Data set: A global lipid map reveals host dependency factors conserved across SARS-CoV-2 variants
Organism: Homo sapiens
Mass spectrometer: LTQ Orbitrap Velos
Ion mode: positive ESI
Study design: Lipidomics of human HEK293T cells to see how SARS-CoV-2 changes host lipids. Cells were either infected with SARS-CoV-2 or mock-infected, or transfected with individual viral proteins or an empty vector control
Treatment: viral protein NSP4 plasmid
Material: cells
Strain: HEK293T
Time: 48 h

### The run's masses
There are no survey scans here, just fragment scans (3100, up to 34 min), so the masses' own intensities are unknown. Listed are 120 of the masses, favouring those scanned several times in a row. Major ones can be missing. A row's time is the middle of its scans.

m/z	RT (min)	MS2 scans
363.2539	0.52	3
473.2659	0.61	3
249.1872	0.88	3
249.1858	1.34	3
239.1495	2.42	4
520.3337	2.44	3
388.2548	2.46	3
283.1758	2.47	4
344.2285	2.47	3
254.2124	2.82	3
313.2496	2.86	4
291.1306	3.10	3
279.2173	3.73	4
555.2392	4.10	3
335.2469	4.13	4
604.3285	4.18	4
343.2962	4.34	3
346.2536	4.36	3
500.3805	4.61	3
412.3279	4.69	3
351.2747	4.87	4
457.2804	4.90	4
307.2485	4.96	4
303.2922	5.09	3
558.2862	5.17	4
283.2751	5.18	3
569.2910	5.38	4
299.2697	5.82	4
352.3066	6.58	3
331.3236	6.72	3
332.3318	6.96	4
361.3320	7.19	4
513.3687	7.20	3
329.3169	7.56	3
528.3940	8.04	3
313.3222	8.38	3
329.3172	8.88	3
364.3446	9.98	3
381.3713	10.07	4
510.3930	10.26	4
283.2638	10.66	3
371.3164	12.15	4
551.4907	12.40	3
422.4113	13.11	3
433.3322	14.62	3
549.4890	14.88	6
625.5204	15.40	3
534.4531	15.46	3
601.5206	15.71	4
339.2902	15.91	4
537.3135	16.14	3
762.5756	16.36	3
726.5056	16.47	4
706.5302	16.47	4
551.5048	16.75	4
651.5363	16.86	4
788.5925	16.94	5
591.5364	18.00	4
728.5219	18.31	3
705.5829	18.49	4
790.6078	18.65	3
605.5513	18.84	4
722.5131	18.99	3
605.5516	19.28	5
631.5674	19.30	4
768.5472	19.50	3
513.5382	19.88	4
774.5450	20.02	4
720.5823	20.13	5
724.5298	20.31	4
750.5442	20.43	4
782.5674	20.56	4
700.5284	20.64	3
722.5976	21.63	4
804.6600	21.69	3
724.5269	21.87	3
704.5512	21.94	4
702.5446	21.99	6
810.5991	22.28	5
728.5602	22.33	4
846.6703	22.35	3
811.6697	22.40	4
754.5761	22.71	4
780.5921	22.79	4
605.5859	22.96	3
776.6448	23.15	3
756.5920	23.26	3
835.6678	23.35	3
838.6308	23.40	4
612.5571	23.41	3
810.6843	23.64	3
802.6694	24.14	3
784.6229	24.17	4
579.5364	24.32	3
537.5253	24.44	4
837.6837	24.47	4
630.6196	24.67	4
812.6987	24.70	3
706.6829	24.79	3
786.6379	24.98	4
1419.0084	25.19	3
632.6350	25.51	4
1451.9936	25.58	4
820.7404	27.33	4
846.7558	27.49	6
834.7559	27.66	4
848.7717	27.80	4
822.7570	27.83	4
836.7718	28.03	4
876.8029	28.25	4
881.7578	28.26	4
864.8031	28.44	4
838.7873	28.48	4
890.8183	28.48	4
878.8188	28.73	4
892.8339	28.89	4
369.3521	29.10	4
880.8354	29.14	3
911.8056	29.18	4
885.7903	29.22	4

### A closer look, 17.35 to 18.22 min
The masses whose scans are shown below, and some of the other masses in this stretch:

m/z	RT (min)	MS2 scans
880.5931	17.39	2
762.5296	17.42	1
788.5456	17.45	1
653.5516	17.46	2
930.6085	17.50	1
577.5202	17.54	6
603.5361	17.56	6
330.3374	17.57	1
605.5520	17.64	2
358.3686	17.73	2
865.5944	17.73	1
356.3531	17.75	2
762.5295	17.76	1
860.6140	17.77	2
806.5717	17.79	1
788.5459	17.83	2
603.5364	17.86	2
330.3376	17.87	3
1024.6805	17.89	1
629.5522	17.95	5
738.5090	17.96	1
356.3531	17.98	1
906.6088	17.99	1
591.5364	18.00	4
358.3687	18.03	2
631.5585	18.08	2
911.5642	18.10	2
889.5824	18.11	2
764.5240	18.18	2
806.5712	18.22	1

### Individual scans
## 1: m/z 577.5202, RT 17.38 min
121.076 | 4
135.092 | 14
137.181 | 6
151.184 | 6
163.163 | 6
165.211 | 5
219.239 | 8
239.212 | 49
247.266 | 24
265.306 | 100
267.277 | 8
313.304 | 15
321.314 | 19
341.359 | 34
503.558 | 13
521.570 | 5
Ion formula C37H69O4+; adduct and structure open. A better scan would help confirm this. Much of the strong signal is not assigned to this ion.

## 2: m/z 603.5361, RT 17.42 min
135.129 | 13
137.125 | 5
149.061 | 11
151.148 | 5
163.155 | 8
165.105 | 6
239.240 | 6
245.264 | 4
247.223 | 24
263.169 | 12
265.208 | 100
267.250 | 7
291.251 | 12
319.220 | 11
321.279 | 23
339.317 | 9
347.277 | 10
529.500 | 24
Tentative composition C39H71O4+. Much of the strong signal is not assigned to this ion.

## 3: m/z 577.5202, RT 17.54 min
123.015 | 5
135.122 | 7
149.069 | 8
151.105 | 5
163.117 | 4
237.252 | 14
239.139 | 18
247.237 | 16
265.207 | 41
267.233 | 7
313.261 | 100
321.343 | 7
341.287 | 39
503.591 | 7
Tentative composition C37H69O4+. Much of the strong signal is not assigned to this ion.

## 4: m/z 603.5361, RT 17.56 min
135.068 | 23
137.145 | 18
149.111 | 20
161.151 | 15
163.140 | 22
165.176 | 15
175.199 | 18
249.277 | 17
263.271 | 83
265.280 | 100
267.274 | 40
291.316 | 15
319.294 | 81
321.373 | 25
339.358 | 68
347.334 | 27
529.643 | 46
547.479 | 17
Tentative composition C39H71O4+. Much of the strong signal is not assigned to this ion.

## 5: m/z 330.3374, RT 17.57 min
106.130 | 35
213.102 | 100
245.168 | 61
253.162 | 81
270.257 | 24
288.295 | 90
Tentative composition C20H44NO2+. Much of the strong signal is not assigned to this ion.

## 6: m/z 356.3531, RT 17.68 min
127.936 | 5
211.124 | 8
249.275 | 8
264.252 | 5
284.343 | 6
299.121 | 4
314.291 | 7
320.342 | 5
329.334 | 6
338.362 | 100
Ion formula C22H46NO2+; adduct and structure open. Much of the strong signal is not assigned to this ion.

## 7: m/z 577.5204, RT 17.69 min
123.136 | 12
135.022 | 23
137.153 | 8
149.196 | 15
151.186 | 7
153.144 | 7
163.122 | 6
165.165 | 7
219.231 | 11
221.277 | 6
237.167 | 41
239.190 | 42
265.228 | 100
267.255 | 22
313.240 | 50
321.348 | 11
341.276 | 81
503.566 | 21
Tentative composition C37H69O4+. A better scan would help confirm this. Much of the strong signal is not assigned to this ion.

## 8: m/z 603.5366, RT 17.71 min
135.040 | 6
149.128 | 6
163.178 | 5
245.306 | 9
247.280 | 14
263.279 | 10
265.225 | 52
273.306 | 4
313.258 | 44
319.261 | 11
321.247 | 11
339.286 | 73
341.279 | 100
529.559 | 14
Tentative composition C39H71O4+. A better scan would help confirm this. Much of the strong signal is not assigned to this ion.

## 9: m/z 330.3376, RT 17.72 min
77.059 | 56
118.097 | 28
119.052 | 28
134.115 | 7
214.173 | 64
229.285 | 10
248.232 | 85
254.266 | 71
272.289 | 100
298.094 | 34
Tentative composition C20H44NO2+. Much of the strong signal is not assigned to this ion.

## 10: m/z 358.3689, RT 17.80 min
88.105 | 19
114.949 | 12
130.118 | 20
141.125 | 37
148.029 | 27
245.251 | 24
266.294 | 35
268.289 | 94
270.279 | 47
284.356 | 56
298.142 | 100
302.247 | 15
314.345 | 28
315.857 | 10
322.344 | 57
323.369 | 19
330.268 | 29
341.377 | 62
Tentative composition C22H48NO2+.

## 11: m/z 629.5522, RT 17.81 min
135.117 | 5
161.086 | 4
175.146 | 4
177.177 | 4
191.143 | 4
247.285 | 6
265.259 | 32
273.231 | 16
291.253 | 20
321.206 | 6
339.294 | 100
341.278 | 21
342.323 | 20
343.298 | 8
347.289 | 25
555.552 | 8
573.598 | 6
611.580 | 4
Tentative composition C41H73O4+. Much of the strong signal is not assigned to this ion.

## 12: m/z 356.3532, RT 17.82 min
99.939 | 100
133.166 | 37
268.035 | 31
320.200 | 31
Ion formula C22H46NO2+; adduct and structure open.

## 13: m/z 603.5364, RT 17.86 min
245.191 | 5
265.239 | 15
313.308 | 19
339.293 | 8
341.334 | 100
Ion formula C39H71O4+; adduct and structure open. A better scan would help confirm this. Much of the strong signal is not assigned to this ion.

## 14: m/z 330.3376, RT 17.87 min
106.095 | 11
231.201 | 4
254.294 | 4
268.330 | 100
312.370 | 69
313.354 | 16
Tentative composition C20H44NO2+. Much of the strong signal is not assigned to this ion.

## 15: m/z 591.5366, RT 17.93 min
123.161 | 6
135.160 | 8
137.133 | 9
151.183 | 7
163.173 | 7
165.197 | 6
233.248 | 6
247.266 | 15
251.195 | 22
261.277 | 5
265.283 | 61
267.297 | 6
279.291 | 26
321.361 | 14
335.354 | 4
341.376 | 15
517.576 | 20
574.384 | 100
Tentative composition C38H71O4+. A better scan would help confirm this. Much of the strong signal is not assigned to this ion.

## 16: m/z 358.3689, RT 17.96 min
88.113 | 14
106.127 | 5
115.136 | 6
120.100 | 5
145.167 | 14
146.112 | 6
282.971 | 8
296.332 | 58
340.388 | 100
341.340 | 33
Ion formula C22H48NO2+; adduct and structure open.

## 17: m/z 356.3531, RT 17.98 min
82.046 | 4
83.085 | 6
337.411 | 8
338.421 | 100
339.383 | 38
Ion formula C22H46NO2+; adduct and structure open. Much of the strong signal is not assigned to this ion.

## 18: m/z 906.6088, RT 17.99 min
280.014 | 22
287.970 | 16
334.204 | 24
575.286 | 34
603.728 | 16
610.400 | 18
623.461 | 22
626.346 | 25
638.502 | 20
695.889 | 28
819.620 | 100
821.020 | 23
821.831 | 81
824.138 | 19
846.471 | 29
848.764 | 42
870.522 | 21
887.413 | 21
Tentative composition C47H89NO13P+. A better scan would help confirm this.

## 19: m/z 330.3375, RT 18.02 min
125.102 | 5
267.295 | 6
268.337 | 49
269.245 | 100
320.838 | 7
Tentative composition C20H44NO2+. Much of the strong signal is not assigned to this ion.

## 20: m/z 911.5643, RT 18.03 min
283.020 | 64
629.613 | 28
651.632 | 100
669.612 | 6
C47H85NaO13P+; most likely C47H85O13P as [M+Na]+. No structure assigned. Confidence 0.82.
Peak formulas, by exact mass:
  651.632: C42H83O4+
  283.020: C6H13NaO9P+

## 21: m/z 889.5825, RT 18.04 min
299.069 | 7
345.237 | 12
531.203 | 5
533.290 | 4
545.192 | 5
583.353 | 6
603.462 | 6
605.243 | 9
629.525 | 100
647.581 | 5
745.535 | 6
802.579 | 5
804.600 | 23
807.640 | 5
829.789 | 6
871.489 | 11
Appears at about the same time as scan 20, and together they fit one molecule, C47H85O13P, as [M+Na]+ there and [M+H]+ here. So this ion is probably C47H86O13P+.

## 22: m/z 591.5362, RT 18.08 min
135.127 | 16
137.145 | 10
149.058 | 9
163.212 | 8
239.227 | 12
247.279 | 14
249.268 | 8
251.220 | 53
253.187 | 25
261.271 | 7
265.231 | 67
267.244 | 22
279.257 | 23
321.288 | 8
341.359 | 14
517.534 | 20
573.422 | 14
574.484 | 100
Ion formula C38H71O4+; adduct and structure open. A better scan would help confirm this. Much of the strong signal is not assigned to this ion.

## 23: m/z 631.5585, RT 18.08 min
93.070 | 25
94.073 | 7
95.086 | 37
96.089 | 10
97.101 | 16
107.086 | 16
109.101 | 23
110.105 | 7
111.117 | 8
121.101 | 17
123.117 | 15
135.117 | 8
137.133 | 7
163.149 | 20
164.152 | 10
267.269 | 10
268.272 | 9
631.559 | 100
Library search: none. No confident formula. Low-mass fragments fit 163.149 C12H19+, 137.133 C10H17+, 135.117 C10H15+, 123.117 C9H15+, 121.101 C9H13+, 111.117 C8H15+, 109.101 C8H13+, 107.086 C8H11+, 97.101 C7H13+, 95.086 C7H11+, 93.070 C7H9+.

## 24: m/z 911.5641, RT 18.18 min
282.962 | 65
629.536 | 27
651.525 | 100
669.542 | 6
C47H85NaO13P+; most likely C47H85O13P as [M+Na]+. No structure assigned. A better scan would help confirm this. Confidence 0.75.
Peak formulas, by exact mass:
  629.536: C37H73O7+
  282.962: C8H5NaO8P+

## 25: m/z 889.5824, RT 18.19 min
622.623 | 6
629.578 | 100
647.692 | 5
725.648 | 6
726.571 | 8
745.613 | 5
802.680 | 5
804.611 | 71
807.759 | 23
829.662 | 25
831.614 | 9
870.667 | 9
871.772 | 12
Elutes with scan 20, and the two masses fit one molecule, C47H85O13P, as [M+Na]+ there and [M+H]+ here. That would make the ion C47H86O13P+.

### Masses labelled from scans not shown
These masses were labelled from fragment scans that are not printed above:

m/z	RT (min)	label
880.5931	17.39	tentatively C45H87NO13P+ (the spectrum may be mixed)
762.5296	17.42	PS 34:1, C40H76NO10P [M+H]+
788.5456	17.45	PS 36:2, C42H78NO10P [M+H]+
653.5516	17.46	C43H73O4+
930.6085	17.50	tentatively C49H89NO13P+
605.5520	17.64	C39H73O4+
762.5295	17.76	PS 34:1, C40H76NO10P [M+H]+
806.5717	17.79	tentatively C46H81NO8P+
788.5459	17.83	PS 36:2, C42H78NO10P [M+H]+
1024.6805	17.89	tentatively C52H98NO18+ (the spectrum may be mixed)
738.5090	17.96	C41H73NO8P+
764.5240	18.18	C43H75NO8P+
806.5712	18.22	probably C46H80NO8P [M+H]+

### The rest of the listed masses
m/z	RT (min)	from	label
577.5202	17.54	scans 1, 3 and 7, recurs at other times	probably C37H69O4+ (the spectrum may be mixed) (perhaps background, or a peak's tail)
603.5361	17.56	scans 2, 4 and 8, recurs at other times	tentatively C39H71O4+ (the spectrum may be mixed) (perhaps background, or a peak's tail)
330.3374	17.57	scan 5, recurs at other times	tentatively C20H44NO2+ (the spectrum may be mixed) (perhaps background, or a peak's tail)
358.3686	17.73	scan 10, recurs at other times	tentatively C22H48NO2+ (perhaps background, or a peak's tail)
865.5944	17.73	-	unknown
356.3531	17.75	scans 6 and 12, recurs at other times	probably C22H46NO2+ (the spectrum may be mixed) (perhaps background, or a peak's tail)
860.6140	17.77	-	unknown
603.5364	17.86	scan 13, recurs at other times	probably C39H71O4+ (the spectrum may be mixed) (perhaps background, or a peak's tail)
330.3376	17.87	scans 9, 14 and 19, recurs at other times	tentatively C20H44NO2+ (the spectrum may be mixed) (perhaps background, or a peak's tail)
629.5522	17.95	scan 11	tentatively C41H73O4+ (the spectrum may be mixed)
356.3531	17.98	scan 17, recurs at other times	probably C22H46NO2+ (the spectrum may be mixed) (perhaps background, or a peak's tail)
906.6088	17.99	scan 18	tentatively C47H89NO13P+
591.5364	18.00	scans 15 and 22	tentatively C38H71O4+ (the spectrum may be mixed)
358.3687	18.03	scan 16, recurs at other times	probably C22H48NO2+ (perhaps background, or a peak's tail)
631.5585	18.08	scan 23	unknown
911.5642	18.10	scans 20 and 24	probably C47H85O13P [M+Na]+
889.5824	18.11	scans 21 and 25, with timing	probably [M+H]+ of the molecule that gives 911.5642 (C47H85O13P)

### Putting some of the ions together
- At 18.10 min, 2 masses probably come from one molecule, C47H85O13P: 911.5642 [M+Na]+ and 889.5824 [M+H]+.